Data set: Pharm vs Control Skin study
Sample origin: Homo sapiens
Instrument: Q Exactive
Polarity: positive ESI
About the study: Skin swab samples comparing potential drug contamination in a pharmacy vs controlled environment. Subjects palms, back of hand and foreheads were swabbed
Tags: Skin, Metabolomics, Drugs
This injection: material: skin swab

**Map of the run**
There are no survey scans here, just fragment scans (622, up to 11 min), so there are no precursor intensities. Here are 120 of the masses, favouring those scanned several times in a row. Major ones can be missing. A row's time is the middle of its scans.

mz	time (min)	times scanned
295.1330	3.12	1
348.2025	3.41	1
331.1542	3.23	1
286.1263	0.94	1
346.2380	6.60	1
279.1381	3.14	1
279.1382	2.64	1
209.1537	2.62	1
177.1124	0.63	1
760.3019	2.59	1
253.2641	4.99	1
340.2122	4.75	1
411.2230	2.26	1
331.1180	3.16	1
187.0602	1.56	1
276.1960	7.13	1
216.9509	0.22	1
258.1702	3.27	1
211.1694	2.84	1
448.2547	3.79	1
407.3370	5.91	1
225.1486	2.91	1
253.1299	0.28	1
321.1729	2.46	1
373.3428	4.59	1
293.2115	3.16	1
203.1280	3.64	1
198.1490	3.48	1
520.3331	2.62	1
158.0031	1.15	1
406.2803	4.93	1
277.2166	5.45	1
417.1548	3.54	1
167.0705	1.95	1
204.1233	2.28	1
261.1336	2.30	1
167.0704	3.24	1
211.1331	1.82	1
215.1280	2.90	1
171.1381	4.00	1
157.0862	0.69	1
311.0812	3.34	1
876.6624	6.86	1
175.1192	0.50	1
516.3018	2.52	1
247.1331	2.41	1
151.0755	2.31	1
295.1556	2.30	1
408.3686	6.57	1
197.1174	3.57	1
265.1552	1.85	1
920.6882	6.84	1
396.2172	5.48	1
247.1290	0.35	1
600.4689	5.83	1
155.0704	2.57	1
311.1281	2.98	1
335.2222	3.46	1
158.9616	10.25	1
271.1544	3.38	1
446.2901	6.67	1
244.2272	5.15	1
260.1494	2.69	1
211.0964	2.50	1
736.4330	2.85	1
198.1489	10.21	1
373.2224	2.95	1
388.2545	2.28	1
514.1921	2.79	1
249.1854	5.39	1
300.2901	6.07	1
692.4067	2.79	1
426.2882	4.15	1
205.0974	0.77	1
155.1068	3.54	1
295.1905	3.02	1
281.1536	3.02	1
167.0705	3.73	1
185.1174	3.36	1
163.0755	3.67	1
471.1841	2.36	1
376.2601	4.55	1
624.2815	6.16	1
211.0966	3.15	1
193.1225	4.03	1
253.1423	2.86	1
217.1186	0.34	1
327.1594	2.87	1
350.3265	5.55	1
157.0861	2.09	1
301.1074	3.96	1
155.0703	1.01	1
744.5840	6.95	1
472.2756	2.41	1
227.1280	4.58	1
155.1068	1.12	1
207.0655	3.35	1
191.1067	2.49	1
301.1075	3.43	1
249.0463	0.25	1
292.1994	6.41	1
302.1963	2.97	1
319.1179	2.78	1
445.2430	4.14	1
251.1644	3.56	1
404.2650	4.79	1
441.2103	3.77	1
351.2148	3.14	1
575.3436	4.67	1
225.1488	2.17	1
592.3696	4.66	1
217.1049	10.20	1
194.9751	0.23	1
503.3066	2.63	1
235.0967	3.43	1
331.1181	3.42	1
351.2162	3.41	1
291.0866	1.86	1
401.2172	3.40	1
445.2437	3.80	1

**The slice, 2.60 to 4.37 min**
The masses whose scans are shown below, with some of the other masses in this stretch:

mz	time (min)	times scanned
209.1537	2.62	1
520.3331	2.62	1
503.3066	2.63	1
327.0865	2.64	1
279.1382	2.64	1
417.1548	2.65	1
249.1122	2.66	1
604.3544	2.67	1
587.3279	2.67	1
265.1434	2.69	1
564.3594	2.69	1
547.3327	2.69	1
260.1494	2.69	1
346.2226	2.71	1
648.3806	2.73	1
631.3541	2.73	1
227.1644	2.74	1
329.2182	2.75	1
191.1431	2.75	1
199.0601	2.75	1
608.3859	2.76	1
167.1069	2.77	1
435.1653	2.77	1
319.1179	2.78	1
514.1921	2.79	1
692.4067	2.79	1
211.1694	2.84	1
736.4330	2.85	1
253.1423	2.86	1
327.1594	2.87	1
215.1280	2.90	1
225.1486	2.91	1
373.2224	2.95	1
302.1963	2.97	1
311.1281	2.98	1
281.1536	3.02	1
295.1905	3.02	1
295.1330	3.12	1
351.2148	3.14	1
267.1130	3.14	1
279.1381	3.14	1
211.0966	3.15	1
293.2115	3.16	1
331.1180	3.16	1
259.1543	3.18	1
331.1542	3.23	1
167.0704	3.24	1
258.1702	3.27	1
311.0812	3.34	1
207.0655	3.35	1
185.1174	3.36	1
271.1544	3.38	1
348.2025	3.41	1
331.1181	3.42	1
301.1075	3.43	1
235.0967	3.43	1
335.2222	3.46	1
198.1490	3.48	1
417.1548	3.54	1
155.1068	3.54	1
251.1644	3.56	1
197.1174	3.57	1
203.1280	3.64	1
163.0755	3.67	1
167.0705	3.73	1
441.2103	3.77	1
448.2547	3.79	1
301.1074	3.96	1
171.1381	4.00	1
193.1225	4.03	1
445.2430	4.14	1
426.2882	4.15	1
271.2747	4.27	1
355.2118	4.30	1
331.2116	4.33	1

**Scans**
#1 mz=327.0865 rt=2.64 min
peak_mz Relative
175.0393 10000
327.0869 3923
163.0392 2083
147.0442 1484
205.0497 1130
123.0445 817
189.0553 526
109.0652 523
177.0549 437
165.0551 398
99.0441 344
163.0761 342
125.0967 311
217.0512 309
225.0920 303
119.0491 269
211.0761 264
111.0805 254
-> Composition C18H15O6+; not identified further. (p = 1.00). Class: Flavonoids.
Fragment ions:
  m/z 109.0652 C7H9O+
  m/z 123.0445 C7H7O2+
  m/z 147.0442 C9H7O2+
  m/z 163.0392 C9H7O3+
  m/z 175.0393 C10H7O3+
  m/z 177.0549 C10H9O3+
  m/z 189.0553 C11H9O3+
  m/z 205.0497 C11H9O4+
  m/z 327.0869 C18H15O6+ (precursor)

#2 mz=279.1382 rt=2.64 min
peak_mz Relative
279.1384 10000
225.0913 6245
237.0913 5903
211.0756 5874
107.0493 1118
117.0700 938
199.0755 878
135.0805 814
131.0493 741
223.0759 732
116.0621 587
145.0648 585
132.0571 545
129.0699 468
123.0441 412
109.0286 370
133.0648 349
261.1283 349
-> Composition C19H19O2+; not identified further. (p = 0.99).
Fragment ions:
  m/z 107.0493 C7H7O+
  m/z 109.0286 C6H5O2+
  m/z 117.0700 C9H9+
  m/z 123.0441 C7H7O2+
  m/z 129.0699 C10H9+
  m/z 131.0493 C9H7O+
  m/z 133.0648 C9H9O+
  m/z 135.0805 C9H11O+
  m/z 145.0648 C10H9O+
  m/z 199.0755 C13H11O2+ (loss of C6H8)
  m/z 211.0756 C14H11O2+ (loss of C5H8)
  m/z 223.0759 C15H11O2+ (loss of C4H8)
  m/z 225.0913 C15H13O2+ (loss of C4H6)
  m/z 237.0913 C16H13O2+ (loss of C3H6)
  m/z 261.1283 C19H17O+ (loss of H2O)
  m/z 279.1384 C19H19O2+ (precursor)

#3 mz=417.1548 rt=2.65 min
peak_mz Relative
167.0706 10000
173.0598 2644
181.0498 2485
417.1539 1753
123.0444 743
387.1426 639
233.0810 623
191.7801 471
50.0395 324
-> Composition C22H25O8+; not identified further. (p = 0.99). Class: Furanoid lignans.
Structure candidates for C22H26O9 [M+H-H2O]+, most likely first:
  Ciwujiatone, COc1cc(C(=O)C2COC(c3cc(OC)c(O)c(OC)c3)C2CO)cc(OC)c1O, p=34%
  none of these, p=66%
Fragment ions:
  m/z 123.0444 C7H7O2+
  m/z 167.0706 C9H11O3+
  m/z 173.0598 C11H9O2+
  m/z 181.0498 C9H9O4+
  m/z 233.0810 C13H13O4+
  m/z 417.1539 C22H25O8+ (precursor)

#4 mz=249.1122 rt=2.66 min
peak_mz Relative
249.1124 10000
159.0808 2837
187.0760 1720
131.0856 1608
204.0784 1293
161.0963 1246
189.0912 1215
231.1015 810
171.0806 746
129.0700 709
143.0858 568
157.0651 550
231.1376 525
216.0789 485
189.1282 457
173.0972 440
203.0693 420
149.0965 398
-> Composition C14H17O4+; not identified further. (p = 1.00).
Fragment ions:
  m/z 129.0700 C10H9+
  m/z 131.0856 C10H11+
  m/z 143.0858 C11H11+
  m/z 149.0965 C10H13O+
  m/z 157.0651 C11H9O+ (loss of C3H8O3)
  m/z 159.0808 C11H11O+ (loss of C3H6O3)
  m/z 161.0963 C11H13O+ (loss of C3H4O3)
  m/z 171.0806 C12H11O+ (loss of C2H6O3)
  m/z 173.0972 C12H13O+ (loss of C2H4O3)
  m/z 187.0760 C12H11O2+ (loss of C2H6O2)
  m/z 189.0912 C12H13O2+ (loss of C2H4O2)
  m/z 204.0784 C12H12O3+•
  m/z 216.0789 C13H12O3+•
  m/z 231.1015 C14H15O3+ (loss of H2O)
  m/z 249.1124 C14H17O4+ (precursor)

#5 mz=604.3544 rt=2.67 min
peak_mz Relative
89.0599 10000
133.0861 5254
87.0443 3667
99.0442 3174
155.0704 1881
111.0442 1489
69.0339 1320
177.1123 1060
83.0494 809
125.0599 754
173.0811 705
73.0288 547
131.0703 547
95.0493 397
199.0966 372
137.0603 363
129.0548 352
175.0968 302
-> Ion C26H54NO14+, likely [M+NH4]+ of C26H50O14; structure open. (p = 0.96).
Fragment ions:
  m/z 69.0339 C4H5O+
  m/z 73.0288 C3H5O2+
  m/z 83.0494 C5H7O+
  m/z 87.0443 C4H7O2+
  m/z 89.0599 C4H9O2+
  m/z 99.0442 C5H7O2+
  m/z 111.0442 C6H7O2+
  m/z 125.0599 C7H9O2+
  m/z 131.0703 C6H11O3+
  m/z 133.0861 C6H13O3+
  m/z 155.0704 C8H11O3+
  m/z 173.0811 C8H13O4+
  m/z 177.1123 C8H17O4+

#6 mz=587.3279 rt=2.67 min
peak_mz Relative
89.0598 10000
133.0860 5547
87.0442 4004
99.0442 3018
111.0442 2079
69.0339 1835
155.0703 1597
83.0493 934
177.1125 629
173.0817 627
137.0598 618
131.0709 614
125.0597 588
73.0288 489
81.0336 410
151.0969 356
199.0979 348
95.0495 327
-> Appears at about the same time as scan 5, and together they fit one molecule, C26H50O14, as [M+NH4]+ there and [M+H]+ here. The ion is then C26H51O14+.
Fragment ions:
  m/z 69.0339 C4H5O+
  m/z 73.0288 C3H5O2+
  m/z 81.0336 C5H5O+
  m/z 83.0493 C5H7O+
  m/z 87.0442 C4H7O2+
  m/z 89.0598 C4H9O2+
  m/z 99.0442 C5H7O2+
  m/z 111.0442 C6H7O2+
  m/z 125.0597 C7H9O2+
  m/z 131.0709 C6H11O3+
  m/z 133.0860 C6H13O3+
  m/z 137.0598 C8H9O2+
  m/z 155.0703 C8H11O3+
  m/z 173.0817 C8H13O4+
  m/z 177.1125 C8H17O4+

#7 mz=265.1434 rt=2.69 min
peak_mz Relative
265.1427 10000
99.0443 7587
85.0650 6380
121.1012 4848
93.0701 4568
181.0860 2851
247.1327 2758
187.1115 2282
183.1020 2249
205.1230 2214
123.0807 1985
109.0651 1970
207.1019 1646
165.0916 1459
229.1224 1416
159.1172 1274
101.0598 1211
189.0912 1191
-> Composition C15H21O4+; not identified further. (p = 1.00).
Fragment ions:
  m/z 85.0650 C5H9O+
  m/z 93.0701 C7H9+
  m/z 99.0443 C5H7O2+
  m/z 101.0598 C5H9O2+
  m/z 109.0651 C7H9O+
  m/z 121.1012 C9H13+
  m/z 123.0807 C8H11O+
  m/z 159.1172 C12H15+
  m/z 165.0916 C10H13O2+
  m/z 181.0860 C10H13O3+ (loss of C5H8O)
  m/z 183.1020 C10H15O3+ (loss of C5H6O)
  m/z 187.1115 C13H15O+ (loss of C2H6O3)
  m/z 189.0912 C12H13O2+ (loss of C3H8O2)
  m/z 205.1230 C13H17O2+ (loss of C2H4O2)
  m/z 207.1019 C12H15O3+ (loss of C3H6O)
  m/z 229.1224 C15H17O2+ (loss of 2 H2O)
  m/z 247.1327 C15H19O3+ (loss of H2O)
  m/z 265.1427 C15H21O4+ (precursor)

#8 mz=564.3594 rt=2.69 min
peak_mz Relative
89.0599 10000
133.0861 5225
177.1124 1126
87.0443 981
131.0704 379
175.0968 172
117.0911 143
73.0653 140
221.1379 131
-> Level 3: C24H50O13 | [M+NH4]+ | dodecaethylene glycol or isomer | OCCOCCOCCOCCOCCOCCOCCOCCOCCOCCOCCOCCO.
Fragment ions:
  m/z 73.0653 C4H9O+
  m/z 87.0443 C4H7O2+
  m/z 89.0599 C4H9O2+
  m/z 117.0911 C6H13O2+
  m/z 131.0704 C6H11O3+
  m/z 133.0861 C6H13O3+
  m/z 175.0968 C8H15O4+
  m/z 177.1124 C8H17O4+
  m/z 221.1379 C10H21O5+

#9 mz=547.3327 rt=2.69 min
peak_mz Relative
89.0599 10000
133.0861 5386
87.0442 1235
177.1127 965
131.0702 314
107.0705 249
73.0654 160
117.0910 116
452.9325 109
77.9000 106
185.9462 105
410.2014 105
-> Elutes with scan 8, and together they fit one molecule, C24H50O13, as [M+NH4]+ there and [M+H]+ here. [M+H]+ of C24H50O13; best candidate, uncertain: dodecaethylene glycol, OCCOCCOCCOCCOCCOCCOCCOCCOCCOCCOCCOCCO. (p = 0.65). Class: Organooxygen compounds.
Structure candidates for C24H50O13 [M+H]+, most likely first:
  dodecaethylene glycol, OCCOCCOCCOCCOCCOCCOCCOCCOCCOCCOCCOCCO, p=65%
  none of these, p=35%
Fragment ions:
  m/z 87.0442 C4H7O2+
  m/z 89.0599 C4H9O2+
  m/z 133.0861 C6H13O3+
  m/z 177.1127 C8H17O4+

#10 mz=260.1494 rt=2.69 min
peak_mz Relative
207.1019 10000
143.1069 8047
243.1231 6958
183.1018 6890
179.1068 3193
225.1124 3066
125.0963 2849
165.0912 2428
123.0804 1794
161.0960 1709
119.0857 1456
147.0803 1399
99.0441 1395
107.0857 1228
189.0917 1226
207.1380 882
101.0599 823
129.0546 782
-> Composition C12H22NO5+; not identified further. (p = 1.00).
Fragment ions:
  m/z 99.0441 C5H7O2+
  m/z 101.0599 C5H9O2+
  m/z 107.0857 C8H11+
  m/z 119.0857 C9H11+
  m/z 123.0804 C8H11O+
  m/z 125.0963 C8H13O+
  m/z 129.0546 C6H9O3+
  m/z 143.1069 C8H15O2+
  m/z 147.0803 C10H11O+
  m/z 161.0960 C11H13O+
  m/z 165.0912 C10H13O2+
  m/z 179.1068 C11H15O2+
  m/z 183.1018 C10H15O3+ (loss of C2H7NO2)
  m/z 189.0917 C12H13O2+
  m/z 207.1019 C12H15O3+ (loss of 2 H2O + NH3)
  m/z 225.1124 C12H17O4+ (loss of H2O + NH3)
  m/z 243.1231 C12H19O5+ (loss of NH3)

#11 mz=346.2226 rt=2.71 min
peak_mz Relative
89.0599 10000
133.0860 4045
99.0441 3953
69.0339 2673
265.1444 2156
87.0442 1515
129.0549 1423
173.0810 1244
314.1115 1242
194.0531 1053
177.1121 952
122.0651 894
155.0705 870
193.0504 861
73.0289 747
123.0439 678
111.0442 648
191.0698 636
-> Ion C17H32NO6+, likely [M+NH4]+ of C17H28O6; structure open. (p = 0.88).
Fragment ions:
  m/z 69.0339 C4H5O+
  m/z 73.0289 C3H5O2+
  m/z 87.0442 C4H7O2+
  m/z 89.0599 C4H9O2+
  m/z 99.0441 C5H7O2+
  m/z 111.0442 C6H7O2+
  m/z 123.0439 C7H7O2+
  m/z 129.0549 C6H9O3+
  m/z 133.0860 C6H13O3+
  m/z 155.0705 C8H11O3+
  m/z 173.0810 C8H13O4+
  m/z 177.1121 C8H17O4+
  m/z 265.1444 C15H21O4+

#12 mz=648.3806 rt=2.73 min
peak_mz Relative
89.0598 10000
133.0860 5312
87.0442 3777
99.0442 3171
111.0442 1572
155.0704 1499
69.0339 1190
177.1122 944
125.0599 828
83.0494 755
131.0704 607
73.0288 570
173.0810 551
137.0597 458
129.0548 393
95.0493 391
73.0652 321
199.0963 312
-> Ion C28H58NO15+, likely [M+NH4]+ of C28H54O15; structure open. (p = 0.96).
Structure candidates for C28H54O15 [M+NH4]+, most likely first:
  OCCOCCOCCOCCOCCOCCOC1COC2C(OCCOCCOCCOCCOCCO)COC12 (in silico), p=14%
  none of these, p=86%
Fragment ions:
  m/z 69.0339 C4H5O+
  m/z 73.0288 C3H5O2+
  m/z 83.0494 C5H7O+
  m/z 87.0442 C4H7O2+
  m/z 89.0598 C4H9O2+
  m/z 99.0442 C5H7O2+
  m/z 111.0442 C6H7O2+
  m/z 125.0599 C7H9O2+
  m/z 131.0704 C6H11O3+
  m/z 133.0860 C6H13O3+
  m/z 137.0597 C8H9O2+
  m/z 155.0704 C8H11O3+
  m/z 173.0810 C8H13O4+
  m/z 177.1122 C8H17O4+

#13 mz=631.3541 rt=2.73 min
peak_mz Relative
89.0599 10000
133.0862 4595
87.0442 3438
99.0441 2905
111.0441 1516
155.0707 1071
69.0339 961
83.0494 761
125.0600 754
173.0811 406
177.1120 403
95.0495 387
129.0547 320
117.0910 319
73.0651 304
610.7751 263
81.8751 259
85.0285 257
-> Comes out with scan 12, and the two masses fit one molecule, C28H54O15, as [M+NH4]+ there and [M+H]+ here. That would make the ion C28H55O15+.
Fragment ions:
  m/z 69.0339 C4H5O+
  m/z 83.0494 C5H7O+
  m/z 87.0442 C4H7O2+
  m/z 89.0599 C4H9O2+
  m/z 99.0441 C5H7O2+
  m/z 111.0441 C6H7O2+
  m/z 125.0600 C7H9O2+
  m/z 133.0862 C6H13O3+
  m/z 155.0707 C8H11O3+
  m/z 173.0811 C8H13O4+
  m/z 177.1120 C8H17O4+

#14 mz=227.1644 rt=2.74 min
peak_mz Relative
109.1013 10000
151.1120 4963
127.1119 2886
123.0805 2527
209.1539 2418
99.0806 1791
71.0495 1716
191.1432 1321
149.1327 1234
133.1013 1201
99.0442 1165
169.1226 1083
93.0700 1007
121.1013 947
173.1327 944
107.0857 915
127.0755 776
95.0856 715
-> Composition C13H23O3+; not identified further. (p = 1.00).
Fragment ions:
  m/z 71.0495 C4H7O+
  m/z 93.0700 C7H9+
  m/z 95.0856 C7H11+
  m/z 99.0442 C5H7O2+
  m/z 99.0806 C6H11O+
  m/z 107.0857 C8H11+
  m/z 109.1013 C8H13+
  m/z 121.1013 C9H13+
  m/z 123.0805 C8H11O+
  m/z 127.0755 C7H11O2+
  m/z 127.1119 C8H15O+
  m/z 133.1013 C10H13+
  m/z 149.1327 C11H17+ (loss of C2H6O3)
  m/z 151.1120 C10H15O+ (loss of C3H8O2)
  m/z 169.1226 C10H17O2+ (loss of C3H6O)
  m/z 173.1327 C13H17+ (loss of 3 H2O)
  m/z 191.1432 C13H19O+ (loss of 2 H2O)
  m/z 209.1539 C13H21O2+ (loss of H2O)

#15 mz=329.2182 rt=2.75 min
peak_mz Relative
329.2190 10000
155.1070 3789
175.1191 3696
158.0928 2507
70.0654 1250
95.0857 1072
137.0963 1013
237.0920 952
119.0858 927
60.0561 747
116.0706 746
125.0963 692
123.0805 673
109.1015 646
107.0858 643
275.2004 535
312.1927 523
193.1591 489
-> Ion C15H29N4O4+, likely [M+H]+ of C15H28N4O4; structure open. (p = 0.95). Class: Carboxylic acids and derivatives.
Fragment ions:
  m/z 70.0654 C4H8N+
  m/z 95.0857 C7H11+
  m/z 107.0858 C8H11+
  m/z 109.1015 C8H13+
  m/z 116.0706 C5H10NO2+
  m/z 119.0858 C9H11+
  m/z 123.0805 C8H11O+
  m/z 125.0963 C8H13O+
  m/z 137.0963 C9H13O+
  m/z 155.1070 C9H15O2+
  m/z 158.0928 C6H12N3O2+
  m/z 175.1191 C6H15N4O2+
  m/z 193.1591 C13H21O+
  m/z 312.1927 C15H26N3O4+ (loss of NH3)
  m/z 329.2190 C15H29N4O4+ (precursor)

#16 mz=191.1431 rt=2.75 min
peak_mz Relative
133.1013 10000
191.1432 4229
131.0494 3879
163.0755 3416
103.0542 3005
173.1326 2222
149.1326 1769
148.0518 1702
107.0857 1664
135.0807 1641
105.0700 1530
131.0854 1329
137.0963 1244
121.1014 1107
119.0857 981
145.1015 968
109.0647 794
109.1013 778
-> Composition C13H19O+; not identified further. (p = 1.00).
Fragment ions:
  m/z 103.0542 C8H7+ (loss of C5H12O)
  m/z 105.0700 C8H9+ (loss of C5H10O)
  m/z 107.0857 C8H11+ (loss of C5H8O)
  m/z 109.0647 C7H9O+ (loss of C6H10)
  m/z 109.1013 C8H13+ (loss of C5H6O)
  m/z 119.0857 C9H11+ (loss of C4H8O)
  m/z 121.1014 C9H13+ (loss of C4H6O)
  m/z 131.0854 C10H11+ (loss of C3H8O)
  m/z 133.1013 C10H13+ (loss of C3H6O)
  m/z 135.0807 C9H11O+ (loss of C4H8)
  m/z 137.0963 C9H13O+ (loss of C4H6)
  m/z 145.1015 C11H13+ (loss of C2H6O)
  m/z 149.1326 C11H17+ (loss of C2H2O)
  m/z 173.1326 C13H17+ (loss of H2O)
  m/z 191.1432 C13H19O+ (precursor)

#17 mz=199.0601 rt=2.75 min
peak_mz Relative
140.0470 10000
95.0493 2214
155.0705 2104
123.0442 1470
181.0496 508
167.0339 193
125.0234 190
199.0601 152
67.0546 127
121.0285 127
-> [M+H]+ of Syringic acid (C9H10O5); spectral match. COc1cc(C(=O)O)cc(OC)c1O.
Fragment ions:
  m/z 67.0546 C5H7+
  m/z 95.0493 C6H7O+
  m/z 121.0285 C7H5O2+ (loss of C2H6O3)
  m/z 123.0442 C7H7O2+ (loss of C2H4O3)
  m/z 125.0234 C6H5O3+ (loss of C3H6O2)
  m/z 140.0470 C7H8O3+•
  m/z 155.0705 C8H11O3+ (loss of CO2)
  m/z 167.0339 C8H7O4+ (loss of CH4O)
  m/z 181.0496 C9H9O4+ (loss of H2O)
  m/z 199.0601 C9H11O5+ (precursor)

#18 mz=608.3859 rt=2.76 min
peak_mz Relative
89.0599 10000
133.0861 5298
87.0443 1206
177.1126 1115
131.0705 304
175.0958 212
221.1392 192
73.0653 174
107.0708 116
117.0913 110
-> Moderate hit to HO-PEG13-OH, OCCOCCOCCOCCOCCOCCOCCOCCOCCOCCOCCOCCOCCO; C26H54O14 as [M+NH4]+. The formula is firmer than the structure.
Fragment ions:
  m/z 73.0653 C4H9O+
  m/z 87.0443 C4H7O2+
  m/z 89.0599 C4H9O2+
  m/z 117.0913 C6H13O2+
  m/z 133.0861 C6H13O3+
  m/z 177.1126 C8H17O4+
  m/z 221.1392 C10H21O5+

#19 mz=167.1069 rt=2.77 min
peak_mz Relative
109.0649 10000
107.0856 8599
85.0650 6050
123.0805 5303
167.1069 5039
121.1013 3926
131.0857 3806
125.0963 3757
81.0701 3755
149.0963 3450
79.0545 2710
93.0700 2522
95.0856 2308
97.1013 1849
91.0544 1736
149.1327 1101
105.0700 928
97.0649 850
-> Ion C10H15O2+, likely [M+H]+ of C10H14O2; structure open. (p = 0.83).
Fragment ions:
  m/z 79.0545 C6H7+ (loss of C4H8O2)
  m/z 81.0701 C6H9+ (loss of C4H6O2)
  m/z 85.0650 C5H9O+ (loss of C5H6O)
  m/z 91.0544 C7H7+ (loss of C3H8O2)
  m/z 93.0700 C7H9+ (loss of C3H6O2)
  m/z 95.0856 C7H11+ (loss of C3H4O2)
  m/z 97.0649 C6H9O+ (loss of C4H6O)
  m/z 97.1013 C7H13+ (loss of C3H2O2)
  m/z 105.0700 C8H9+ (loss of C2H6O2)
  m/z 107.0856 C8H11+ (loss of C2H4O2)
  m/z 109.0649 C7H9O+ (loss of C3H6O)
  m/z 121.1013 C9H13+ (loss of CH2O2)
  m/z 123.0805 C8H11O+ (loss of C2H4O)
  m/z 125.0963 C8H13O+ (loss of C2H2O)
  m/z 131.0857 C10H11+ (loss of 2 H2O)
  m/z 149.0963 C10H13O+ (loss of H2O)
  m/z 167.1069 C10H15O2+ (precursor)

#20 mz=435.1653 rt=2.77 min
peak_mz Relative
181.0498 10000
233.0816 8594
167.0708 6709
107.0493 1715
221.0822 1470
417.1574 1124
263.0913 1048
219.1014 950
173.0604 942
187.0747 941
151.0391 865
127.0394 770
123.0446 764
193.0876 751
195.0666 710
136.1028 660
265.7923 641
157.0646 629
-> Ion C22H27O9+, likely [M+H]+ of C22H26O9; structure open. (p = 0.94). Class: Furanoid lignans.
Structure candidates for C22H26O9 [M+H]+, most likely first:
  Ciwujiatone, COc1cc(C(=O)C2COC(c3cc(OC)c(O)c(OC)c3)C2CO)cc(OC)c1O, p=45%
  none of these, p=55%
Fragment ions:
  m/z 107.0493 C7H7O+
  m/z 123.0446 C7H7O2+
  m/z 127.0394 C6H7O3+
  m/z 151.0391 C8H7O3+
  m/z 157.0646 C11H9O+
  m/z 167.0708 C9H11O3+
  m/z 173.0604 C11H9O2+
  m/z 181.0498 C9H9O4+
  m/z 187.0747 C12H11O2+
  m/z 219.1014 C13H15O3+
  m/z 233.0816 C13H13O4+
  m/z 263.0913 C14H15O5+

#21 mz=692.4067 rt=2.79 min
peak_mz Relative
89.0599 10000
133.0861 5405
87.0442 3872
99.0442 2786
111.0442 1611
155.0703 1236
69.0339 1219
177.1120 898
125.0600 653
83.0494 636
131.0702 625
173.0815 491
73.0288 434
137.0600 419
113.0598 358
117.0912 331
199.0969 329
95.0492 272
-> Ion C30H62NO16+, likely [M+NH4]+ of C30H58O16; structure open. (p = 0.97).
Fragment ions:
  m/z 69.0339 C4H5O+
  m/z 73.0288 C3H5O2+
  m/z 83.0494 C5H7O+
  m/z 87.0442 C4H7O2+
  m/z 89.0599 C4H9O2+
  m/z 99.0442 C5H7O2+
  m/z 111.0442 C6H7O2+
  m/z 125.0600 C7H9O2+
  m/z 131.0702 C6H11O3+
  m/z 133.0861 C6H13O3+
  m/z 137.0600 C8H9O2+
  m/z 155.0703 C8H11O3+
  m/z 173.0815 C8H13O4+
  m/z 177.1120 C8H17O4+

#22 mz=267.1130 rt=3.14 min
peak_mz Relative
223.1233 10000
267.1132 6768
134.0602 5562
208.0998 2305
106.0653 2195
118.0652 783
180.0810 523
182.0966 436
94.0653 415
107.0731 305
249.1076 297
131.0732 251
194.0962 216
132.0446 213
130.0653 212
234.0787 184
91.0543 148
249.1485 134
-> Ion C16H15N2O2+; neutral C16H14N2O2, RDBE 11; structure open.
Fragment ions:
  m/z 94.0653 C6H8N+
  m/z 106.0653 C7H8N+
  m/z 118.0652 C8H8N+
  m/z 134.0602 C8H8NO+
  m/z 180.0810 C13H10N+ (loss of C3H5NO2)
  m/z 182.0966 C13H12N+ (loss of C3H3NO2)
  m/z 208.0998 C14H12N2+•
  m/z 223.1233 C15H15N2+ (loss of CO2)
  m/z 267.1132 C16H15N2O2+ (precursor)

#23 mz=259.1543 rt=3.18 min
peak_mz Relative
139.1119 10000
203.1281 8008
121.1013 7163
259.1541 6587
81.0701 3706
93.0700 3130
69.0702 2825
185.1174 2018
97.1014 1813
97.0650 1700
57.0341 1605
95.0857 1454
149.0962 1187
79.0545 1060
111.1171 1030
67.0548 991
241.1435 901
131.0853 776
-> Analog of 10-Methoxy-10-oxodecanoic acid (COC(=O)CCCCCCCCC(=O)O); mass difference +42.0106, +C2H2O. 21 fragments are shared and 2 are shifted. That gives C13H22O5 ([M+H]+). The link is tentative.
Fragment ions:
  m/z 57.0341 C3H5O+
  m/z 67.0548 C5H7+
  m/z 69.0702 C5H9+
  m/z 79.0545 C6H7+
  m/z 81.0701 C6H9+
  m/z 93.0700 C7H9+
  m/z 95.0857 C7H11+
  m/z 97.0650 C6H9O+
  m/z 97.1014 C7H13+
  m/z 111.1171 C8H15+
  m/z 121.1013 C9H13+
  m/z 131.0853 C10H11+
  m/z 139.1119 C9H15O+
  m/z 149.0962 C10H13O+
  m/z 185.1174 C10H17O3+ (loss of C3H6O2)
  m/z 203.1281 C10H19O4+ (loss of C3H4O)
  m/z 259.1541 C13H23O5+ (precursor)

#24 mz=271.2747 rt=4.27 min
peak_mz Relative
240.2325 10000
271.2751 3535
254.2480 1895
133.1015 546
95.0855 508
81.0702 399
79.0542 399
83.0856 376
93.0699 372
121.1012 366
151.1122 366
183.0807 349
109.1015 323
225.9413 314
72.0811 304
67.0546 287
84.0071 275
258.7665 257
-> Ion C16H35N2O+, likely [M+H]+ of C16H34N2O; structure open. (p = 0.97).
Structure candidates for C16H34N2O [M+H]+, most likely first:
  N-[3-(methylamino)propyl]dodecanamide, CCCCCCCCCCCC(=O)NCCCNC, p=49%
  none of these, p=51%
Fragment ions:
  m/z 95.0855 C7H11+
  m/z 133.1015 C10H13+
  m/z 240.2325 C15H30NO+ (loss of CH5N)
  m/z 254.2480 C16H32NO+ (loss of NH3)
  m/z 271.2751 C16H35N2O+ (precursor)

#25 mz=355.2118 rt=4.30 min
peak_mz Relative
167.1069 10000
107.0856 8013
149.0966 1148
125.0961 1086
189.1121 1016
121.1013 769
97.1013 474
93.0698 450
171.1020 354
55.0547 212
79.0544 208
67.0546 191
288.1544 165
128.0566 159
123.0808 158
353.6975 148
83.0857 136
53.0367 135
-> Composition C19H31O6+; not identified further. (p = 0.98).
Fragment ions:
  m/z 93.0698 C7H9+
  m/z 97.1013 C7H13+
  m/z 107.0856 C8H11+
  m/z 121.1013 C9H13+
  m/z 125.0961 C8H13O+
  m/z 149.0966 C10H13O+
  m/z 167.1069 C10H15O2+
  m/z 189.1121 C9H17O4+

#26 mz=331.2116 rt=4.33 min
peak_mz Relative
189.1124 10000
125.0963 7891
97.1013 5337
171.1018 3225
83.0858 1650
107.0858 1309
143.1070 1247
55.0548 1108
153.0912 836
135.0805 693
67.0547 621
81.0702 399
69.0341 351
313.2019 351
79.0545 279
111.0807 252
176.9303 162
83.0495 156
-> Ion C17H31O6+, likely [M+H]+ of C17H30O6; structure open. (p = 0.98).
Structure candidates for C17H30O6 [M+H]+, most likely first:
  O=C(O)CCCCCCCOC(=O)CCCCCCCC(=O)O (in silico), p=10%
  none of these, p=90%
Fragment ions:
  m/z 55.0548 C4H7+
  m/z 67.0547 C5H7+
  m/z 83.0858 C6H11+
  m/z 97.1013 C7H13+
  m/z 107.0858 C8H11+
  m/z 125.0963 C8H13O+
  m/z 135.0805 C9H11O+
  m/z 143.1070 C8H15O2+
  m/z 153.0912 C9H13O2+
  m/z 171.1018 C9H15O3+
  m/z 189.1124 C9H17O4+

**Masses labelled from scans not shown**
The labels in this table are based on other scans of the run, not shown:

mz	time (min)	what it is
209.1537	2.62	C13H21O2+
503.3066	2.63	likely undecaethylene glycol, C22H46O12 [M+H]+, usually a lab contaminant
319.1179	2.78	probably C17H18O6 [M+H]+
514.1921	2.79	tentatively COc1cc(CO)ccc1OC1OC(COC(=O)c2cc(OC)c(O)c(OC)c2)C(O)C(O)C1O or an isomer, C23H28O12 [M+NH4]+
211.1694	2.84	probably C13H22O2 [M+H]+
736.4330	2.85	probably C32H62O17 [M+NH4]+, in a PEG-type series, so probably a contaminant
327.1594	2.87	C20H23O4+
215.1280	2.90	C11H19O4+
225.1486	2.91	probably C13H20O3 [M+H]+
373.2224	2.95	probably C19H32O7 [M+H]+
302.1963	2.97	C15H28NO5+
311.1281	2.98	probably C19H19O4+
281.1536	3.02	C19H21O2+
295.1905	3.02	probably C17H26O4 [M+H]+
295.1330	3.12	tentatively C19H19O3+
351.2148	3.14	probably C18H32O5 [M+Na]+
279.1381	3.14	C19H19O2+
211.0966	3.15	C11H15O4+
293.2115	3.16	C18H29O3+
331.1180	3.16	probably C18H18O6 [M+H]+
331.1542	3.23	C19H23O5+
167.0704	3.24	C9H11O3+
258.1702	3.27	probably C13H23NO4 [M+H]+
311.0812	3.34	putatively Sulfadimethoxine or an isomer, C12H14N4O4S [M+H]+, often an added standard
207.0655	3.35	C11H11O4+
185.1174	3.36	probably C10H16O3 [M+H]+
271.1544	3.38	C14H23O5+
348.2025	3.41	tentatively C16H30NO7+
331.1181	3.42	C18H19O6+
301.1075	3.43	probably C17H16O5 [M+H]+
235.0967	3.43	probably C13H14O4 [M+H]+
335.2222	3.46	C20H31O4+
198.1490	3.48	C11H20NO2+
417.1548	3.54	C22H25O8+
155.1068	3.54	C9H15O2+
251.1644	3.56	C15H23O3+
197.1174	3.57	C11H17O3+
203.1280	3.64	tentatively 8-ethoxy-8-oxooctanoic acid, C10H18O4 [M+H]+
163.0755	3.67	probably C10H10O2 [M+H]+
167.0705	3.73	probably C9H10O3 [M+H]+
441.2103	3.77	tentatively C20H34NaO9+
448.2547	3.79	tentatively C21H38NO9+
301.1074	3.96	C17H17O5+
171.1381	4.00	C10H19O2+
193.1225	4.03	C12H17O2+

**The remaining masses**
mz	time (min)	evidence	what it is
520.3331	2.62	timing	probably [M+NH4]+ of the molecule that gives 503.3066 (likely undecaethylene glycol), usually a lab contaminant
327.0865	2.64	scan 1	C18H15O6+
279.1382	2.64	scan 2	C19H19O2+
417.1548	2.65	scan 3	C22H25O8+
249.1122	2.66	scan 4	C14H17O4+
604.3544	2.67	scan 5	probably C26H50O14 [M+NH4]+, in a PEG-type series, so probably a contaminant
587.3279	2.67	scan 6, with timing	probably [M+H]+ of the molecule that gives 604.3544 (C26H50O14), in a PEG-type series, so probably a contaminant
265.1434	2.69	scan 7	C15H21O4+
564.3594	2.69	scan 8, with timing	probably [M+NH4]+ of the molecule that gives 547.3327 (tentatively dodecaethylene glycol), usually a lab contaminant
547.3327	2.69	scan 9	tentatively dodecaethylene glycol, C24H50O13 [M+H]+, usually a lab contaminant
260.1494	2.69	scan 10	C12H22NO5+
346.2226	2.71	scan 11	probably C17H28O6 [M+NH4]+
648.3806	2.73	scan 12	probably C28H54O15 [M+NH4]+, in a PEG-type series, so probably a contaminant
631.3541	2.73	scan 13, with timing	probably [M+H]+ of the molecule that gives 648.3806 (C28H54O15), in a PEG-type series, so probably a contaminant
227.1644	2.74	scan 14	C13H23O3+
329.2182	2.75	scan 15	probably C15H28N4O4 [M+H]+
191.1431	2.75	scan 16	C13H19O+
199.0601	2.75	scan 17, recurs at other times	putatively Syringic acid, C9H10O5 [M+H]+ (perhaps background, or a peak's tail)
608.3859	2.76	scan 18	tentatively HO-PEG13-OH or an isomer, C26H54O14 [M+NH4]+, usually a lab contaminant
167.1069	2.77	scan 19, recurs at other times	probably C10H14O2 [M+H]+ (perhaps background, or a peak's tail)
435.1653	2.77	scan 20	probably C22H26O9 [M+H]+
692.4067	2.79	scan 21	probably C30H58O16 [M+NH4]+, in a PEG-type series, so probably a contaminant
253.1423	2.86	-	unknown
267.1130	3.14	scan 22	C16H15N2O2+
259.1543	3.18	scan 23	probably C13H22O5 [M+H]+
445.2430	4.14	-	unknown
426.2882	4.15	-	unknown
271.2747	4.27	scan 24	probably C16H34N2O [M+H]+
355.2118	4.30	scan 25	C19H31O6+
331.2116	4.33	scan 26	probably C17H30O6 [M+H]+

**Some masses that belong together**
- At 2.63 min, 2 masses probably come from one molecule, likely undecaethylene glycol (C22H46O12), usually a lab contaminant: 503.3066 [M+H]+ and 520.3331 [M+NH4]+.
- At 2.67 min, 2 masses probably come from one molecule, C26H50O14, in a PEG-type series, so probably a contaminant: 604.3544 [M+NH4]+ and 587.3279 [M+H]+.
- At 2.69 min, 2 masses probably come from one molecule, tentatively dodecaethylene glycol (C24H50O13), usually a lab contaminant: 547.3327 [M+H]+ and 564.3594 [M+NH4]+.
- At 2.73 min, 2 masses probably come from one molecule, C28H54O15, in a PEG-type series, so probably a contaminant: 648.3806 [M+NH4]+ and 631.3541 [M+H]+.